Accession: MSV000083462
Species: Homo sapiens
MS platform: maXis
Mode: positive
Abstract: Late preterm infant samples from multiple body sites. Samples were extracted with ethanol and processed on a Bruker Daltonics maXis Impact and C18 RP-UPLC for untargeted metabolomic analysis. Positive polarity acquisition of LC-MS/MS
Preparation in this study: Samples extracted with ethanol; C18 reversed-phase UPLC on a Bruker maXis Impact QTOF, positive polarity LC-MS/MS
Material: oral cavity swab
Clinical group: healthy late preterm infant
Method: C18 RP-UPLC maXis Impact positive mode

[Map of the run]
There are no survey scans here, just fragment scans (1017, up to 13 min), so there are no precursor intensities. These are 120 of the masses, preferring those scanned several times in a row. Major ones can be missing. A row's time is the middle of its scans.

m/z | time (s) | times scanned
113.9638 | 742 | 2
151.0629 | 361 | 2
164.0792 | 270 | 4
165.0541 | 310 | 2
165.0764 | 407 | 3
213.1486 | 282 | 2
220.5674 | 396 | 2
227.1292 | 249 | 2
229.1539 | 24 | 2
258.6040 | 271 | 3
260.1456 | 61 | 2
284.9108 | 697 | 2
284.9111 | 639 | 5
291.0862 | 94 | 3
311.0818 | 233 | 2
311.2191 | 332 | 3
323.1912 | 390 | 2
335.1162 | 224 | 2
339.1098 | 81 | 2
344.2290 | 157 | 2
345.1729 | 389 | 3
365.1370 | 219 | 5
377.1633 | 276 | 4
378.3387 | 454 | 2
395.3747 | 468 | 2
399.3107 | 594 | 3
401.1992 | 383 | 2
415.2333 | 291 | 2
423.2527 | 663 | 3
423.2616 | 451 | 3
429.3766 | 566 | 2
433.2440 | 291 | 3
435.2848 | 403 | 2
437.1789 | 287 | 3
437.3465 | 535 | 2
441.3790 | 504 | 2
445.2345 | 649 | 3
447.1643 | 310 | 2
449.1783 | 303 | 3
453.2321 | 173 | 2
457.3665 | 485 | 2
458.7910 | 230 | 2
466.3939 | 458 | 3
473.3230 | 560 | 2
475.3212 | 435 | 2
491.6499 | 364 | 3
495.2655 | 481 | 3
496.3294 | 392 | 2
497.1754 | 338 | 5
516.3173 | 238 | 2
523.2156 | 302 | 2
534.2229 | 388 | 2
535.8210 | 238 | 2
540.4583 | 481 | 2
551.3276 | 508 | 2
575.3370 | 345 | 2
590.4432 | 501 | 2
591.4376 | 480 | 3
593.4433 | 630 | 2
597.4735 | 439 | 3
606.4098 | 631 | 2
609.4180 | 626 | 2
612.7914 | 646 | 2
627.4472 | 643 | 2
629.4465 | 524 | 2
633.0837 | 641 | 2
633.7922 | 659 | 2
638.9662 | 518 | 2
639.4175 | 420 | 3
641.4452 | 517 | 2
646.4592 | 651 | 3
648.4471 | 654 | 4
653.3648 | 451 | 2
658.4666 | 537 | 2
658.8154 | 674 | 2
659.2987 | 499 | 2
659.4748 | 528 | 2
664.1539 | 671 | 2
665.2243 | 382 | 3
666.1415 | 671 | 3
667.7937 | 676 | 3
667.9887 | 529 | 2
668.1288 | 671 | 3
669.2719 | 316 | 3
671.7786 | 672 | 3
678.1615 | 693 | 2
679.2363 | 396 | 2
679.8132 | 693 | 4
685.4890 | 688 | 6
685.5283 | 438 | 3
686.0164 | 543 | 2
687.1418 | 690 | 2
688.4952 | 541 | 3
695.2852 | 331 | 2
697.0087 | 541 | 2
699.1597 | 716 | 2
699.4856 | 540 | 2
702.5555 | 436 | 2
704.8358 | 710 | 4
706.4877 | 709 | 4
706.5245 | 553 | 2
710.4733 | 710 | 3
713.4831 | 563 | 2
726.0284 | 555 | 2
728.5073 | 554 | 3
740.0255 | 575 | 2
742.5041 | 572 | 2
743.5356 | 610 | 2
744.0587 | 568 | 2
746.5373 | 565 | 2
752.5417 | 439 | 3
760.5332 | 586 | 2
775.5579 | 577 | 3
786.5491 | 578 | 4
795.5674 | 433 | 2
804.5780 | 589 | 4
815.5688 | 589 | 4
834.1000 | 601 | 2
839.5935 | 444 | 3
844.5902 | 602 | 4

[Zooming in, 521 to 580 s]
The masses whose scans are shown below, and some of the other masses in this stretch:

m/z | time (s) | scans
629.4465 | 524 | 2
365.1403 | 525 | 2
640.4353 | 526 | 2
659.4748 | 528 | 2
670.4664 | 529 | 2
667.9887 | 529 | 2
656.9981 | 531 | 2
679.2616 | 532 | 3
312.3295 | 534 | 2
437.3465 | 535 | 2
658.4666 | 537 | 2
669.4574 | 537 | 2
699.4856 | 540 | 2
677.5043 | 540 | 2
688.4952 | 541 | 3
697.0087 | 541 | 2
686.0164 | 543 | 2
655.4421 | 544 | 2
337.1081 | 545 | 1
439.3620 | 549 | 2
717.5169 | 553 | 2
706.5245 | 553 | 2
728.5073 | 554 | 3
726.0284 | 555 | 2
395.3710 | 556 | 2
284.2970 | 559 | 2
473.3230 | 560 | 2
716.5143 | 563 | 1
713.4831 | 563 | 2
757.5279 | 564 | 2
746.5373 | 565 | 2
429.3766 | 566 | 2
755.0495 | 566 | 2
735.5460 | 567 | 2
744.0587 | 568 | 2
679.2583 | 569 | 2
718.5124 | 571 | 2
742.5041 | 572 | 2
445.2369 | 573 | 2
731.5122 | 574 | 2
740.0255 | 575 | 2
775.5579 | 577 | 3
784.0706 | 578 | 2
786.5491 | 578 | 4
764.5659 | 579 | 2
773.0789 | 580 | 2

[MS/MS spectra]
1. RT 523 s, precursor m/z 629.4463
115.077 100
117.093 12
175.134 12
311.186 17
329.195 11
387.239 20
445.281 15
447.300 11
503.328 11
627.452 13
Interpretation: Tentative composition C36H62NaO7+. This scan alone may not settle the call.

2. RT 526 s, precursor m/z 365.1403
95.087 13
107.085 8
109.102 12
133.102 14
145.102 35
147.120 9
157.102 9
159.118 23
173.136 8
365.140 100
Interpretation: Assigned ions: 159.118 C12H15+, 145.102 C11H13+, 133.102 C10H13+. Tentative composition C22H21O5+.

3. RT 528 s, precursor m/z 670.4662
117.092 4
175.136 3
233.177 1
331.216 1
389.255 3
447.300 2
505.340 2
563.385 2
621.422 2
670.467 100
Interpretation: Tentative formulas, best first: C40H64NO7+ 0.15.

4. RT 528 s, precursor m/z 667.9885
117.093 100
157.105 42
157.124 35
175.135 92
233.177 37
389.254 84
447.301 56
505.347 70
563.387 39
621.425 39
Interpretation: Fragments with one fitting formula: 157.124 C9H17O2+, 117.093 C6H13O2+.

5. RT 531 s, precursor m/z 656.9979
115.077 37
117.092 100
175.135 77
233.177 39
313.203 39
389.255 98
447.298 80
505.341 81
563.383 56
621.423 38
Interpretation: Not annotated.

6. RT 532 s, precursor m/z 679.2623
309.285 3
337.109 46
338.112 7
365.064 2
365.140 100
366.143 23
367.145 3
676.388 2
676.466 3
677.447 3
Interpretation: Tentative formulas, best first: C33H43O15+ 0.44.

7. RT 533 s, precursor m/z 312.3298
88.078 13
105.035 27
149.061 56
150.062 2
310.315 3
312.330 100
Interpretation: Ion formula C20H42NO+; adduct and structure open. This scan alone may not settle the call.

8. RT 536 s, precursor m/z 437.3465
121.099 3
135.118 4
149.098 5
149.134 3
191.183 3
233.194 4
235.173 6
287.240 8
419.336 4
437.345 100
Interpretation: Mass differences fit H2O to 419.336. Ion formula C30H45O2+; adduct and structure open. Class: Prenol lipids. This scan alone may not settle the call.
Possible structures for C30H44O2 [M+H]+ (probability): CC1CCC2(C)CCC3(C)C(=CC(=O)C4C5(C)C=CC(=O)C(C)(C)C5CCC43C)C2C1C (in silico): 0.05; CC1(C)CCC2(C)CCC3(C)C(=CC(=O)C4C5(C)C=CC(=O)C(C)(C)C5CCC43C)C2C1 (in silico): 0.05; something else: 0.90

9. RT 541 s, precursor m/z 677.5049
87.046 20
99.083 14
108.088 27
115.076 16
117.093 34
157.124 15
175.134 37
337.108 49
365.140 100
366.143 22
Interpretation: Tentative composition C37H70N2NaO7+. This scan alone may not settle the call.

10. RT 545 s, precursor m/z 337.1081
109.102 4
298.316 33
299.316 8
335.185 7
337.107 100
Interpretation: Tentative composition C18H18NaO5+. This scan alone may not settle the call.

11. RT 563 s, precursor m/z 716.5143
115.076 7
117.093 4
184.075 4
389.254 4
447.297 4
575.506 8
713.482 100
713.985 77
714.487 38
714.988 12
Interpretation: Tentative composition C39H75NO8P+. This scan alone may not settle the call. Much of the strong signal is not assigned to this ion.

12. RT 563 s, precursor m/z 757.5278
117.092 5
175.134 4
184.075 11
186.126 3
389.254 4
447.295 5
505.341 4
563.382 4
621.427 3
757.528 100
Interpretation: Tentative composition C42H75N2NaO6P+. This ion alone may not settle the call.

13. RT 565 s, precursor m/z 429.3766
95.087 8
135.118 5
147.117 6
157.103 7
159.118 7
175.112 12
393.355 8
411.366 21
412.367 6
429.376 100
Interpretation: Mass differences fit H2O to 411.366, 2 H2O to 393.355. Assigned product ions: 411.366 C29H47O+, 175.112 C12H15O+. Tentatively CCC(CCC(C)C1CCC2C3C(=O)C=C4CC(O)CCC4(C)C3CCC12C)C(C)C or a related isomer (C29H48O2, [M+H]+). Class: Steroids and steroid derivatives.
Possible structures for C29H48O2 [M+H]+ (probability): CCC(CCC(C)C1CCC2C3C(=O)C=C4CC(O)CCC4(C)C3CCC12C)C(C)C: 0.35; CCC(CCC(C)C1CCC2C3C(C=O)=C4CC(O)CCC4(C)C3CCC12C)C(C)C: 0.07; Stigmastane-3,6-dione, CCC(CCC(C)C1CCC2C3CC(=O)C4CC(=O)CCC4(C)C3CCC12C)C(C)C: 0.05; something else: 0.53

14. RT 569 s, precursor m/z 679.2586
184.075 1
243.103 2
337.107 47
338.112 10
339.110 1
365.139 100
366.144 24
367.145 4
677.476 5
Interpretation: Tentative formulas, best first: C33H43O15+ 0.37; C31H44NaO15+ 0.10.

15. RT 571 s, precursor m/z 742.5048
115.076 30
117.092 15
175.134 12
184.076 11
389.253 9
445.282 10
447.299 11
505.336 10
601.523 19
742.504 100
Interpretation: Tentative formulas, best first: C40H73NO9P+ 0.26.

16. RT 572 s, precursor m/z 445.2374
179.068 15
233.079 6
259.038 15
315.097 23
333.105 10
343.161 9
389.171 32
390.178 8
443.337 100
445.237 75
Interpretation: Assigned product ions: 389.171 C16H31NaO7P+, 315.097 C12H21NaO6P+, 179.068 C8H12NaO3+. Tentative composition C20H39NaO7P+.

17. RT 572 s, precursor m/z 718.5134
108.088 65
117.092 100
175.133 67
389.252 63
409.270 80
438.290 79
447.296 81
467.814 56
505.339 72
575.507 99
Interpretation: Tentative composition C42H73NO6P+. This ion alone may not settle the call.

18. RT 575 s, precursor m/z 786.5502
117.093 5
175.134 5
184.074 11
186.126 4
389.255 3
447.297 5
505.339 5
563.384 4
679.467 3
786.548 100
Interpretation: Tentative composition C44H78NNaO7P+. This ion alone may not settle the call.

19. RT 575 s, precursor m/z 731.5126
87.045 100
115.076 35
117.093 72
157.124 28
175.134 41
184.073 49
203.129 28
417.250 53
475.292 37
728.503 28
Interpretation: Fragments with one fitting formula: 117.093 C6H13O2+, 87.045 C4H7O2+.

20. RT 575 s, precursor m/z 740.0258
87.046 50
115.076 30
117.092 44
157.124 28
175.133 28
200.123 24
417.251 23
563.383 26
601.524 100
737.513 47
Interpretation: Fragments with one fitting formula: 157.124 C9H17O2+, 87.046 C4H7O2+.

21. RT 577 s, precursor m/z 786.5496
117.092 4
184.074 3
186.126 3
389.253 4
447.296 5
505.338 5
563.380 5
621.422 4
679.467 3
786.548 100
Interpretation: Tentative composition C44H78NNaO7P+. This ion alone may not settle the call.

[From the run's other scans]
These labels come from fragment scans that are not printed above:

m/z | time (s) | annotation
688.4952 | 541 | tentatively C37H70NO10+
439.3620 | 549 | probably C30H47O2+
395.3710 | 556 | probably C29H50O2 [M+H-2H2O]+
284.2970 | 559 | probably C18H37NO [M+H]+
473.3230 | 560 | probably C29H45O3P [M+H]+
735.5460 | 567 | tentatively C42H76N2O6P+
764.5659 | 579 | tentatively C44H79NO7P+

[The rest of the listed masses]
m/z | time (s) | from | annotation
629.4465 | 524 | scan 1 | tentatively C36H62NaO7+
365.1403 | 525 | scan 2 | tentatively C22H21O5+
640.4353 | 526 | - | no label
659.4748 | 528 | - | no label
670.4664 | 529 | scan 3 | no label
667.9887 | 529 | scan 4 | no label
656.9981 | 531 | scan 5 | no label
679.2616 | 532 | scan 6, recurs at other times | no label (perhaps background, or a peak's tail)
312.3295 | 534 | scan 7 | probably C20H42NO+
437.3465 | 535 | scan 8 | probably C30H45O2+
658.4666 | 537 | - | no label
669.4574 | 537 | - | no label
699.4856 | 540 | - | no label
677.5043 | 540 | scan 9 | tentatively C37H70N2NaO7+
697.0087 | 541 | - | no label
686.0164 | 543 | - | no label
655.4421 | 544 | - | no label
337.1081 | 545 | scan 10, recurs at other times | tentatively C18H18NaO5+ (perhaps background, or a peak's tail)
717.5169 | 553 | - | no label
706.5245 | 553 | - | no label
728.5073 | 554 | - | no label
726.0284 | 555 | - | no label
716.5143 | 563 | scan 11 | tentatively C39H75NO8P+ (the spectrum may be mixed)
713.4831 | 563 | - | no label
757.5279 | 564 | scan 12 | tentatively C42H75N2NaO6P+
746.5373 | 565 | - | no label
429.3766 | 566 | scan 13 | tentatively CCC(CCC(C)C1CCC2C3C(=O)C=C4CC(O)CCC4(C)C3CCC12C)C(C)C or an isomer, C29H48O2 [M+H]+
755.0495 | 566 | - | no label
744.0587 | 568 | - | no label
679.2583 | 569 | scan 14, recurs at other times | no label (perhaps background, or a peak's tail)
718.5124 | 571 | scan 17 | tentatively C42H73NO6P+
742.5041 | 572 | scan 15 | no label
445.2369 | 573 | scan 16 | tentatively C20H39NaO7P+
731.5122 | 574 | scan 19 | no label
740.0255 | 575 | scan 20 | no label
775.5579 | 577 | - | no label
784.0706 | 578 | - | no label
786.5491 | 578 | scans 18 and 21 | tentatively C44H78NNaO7P+
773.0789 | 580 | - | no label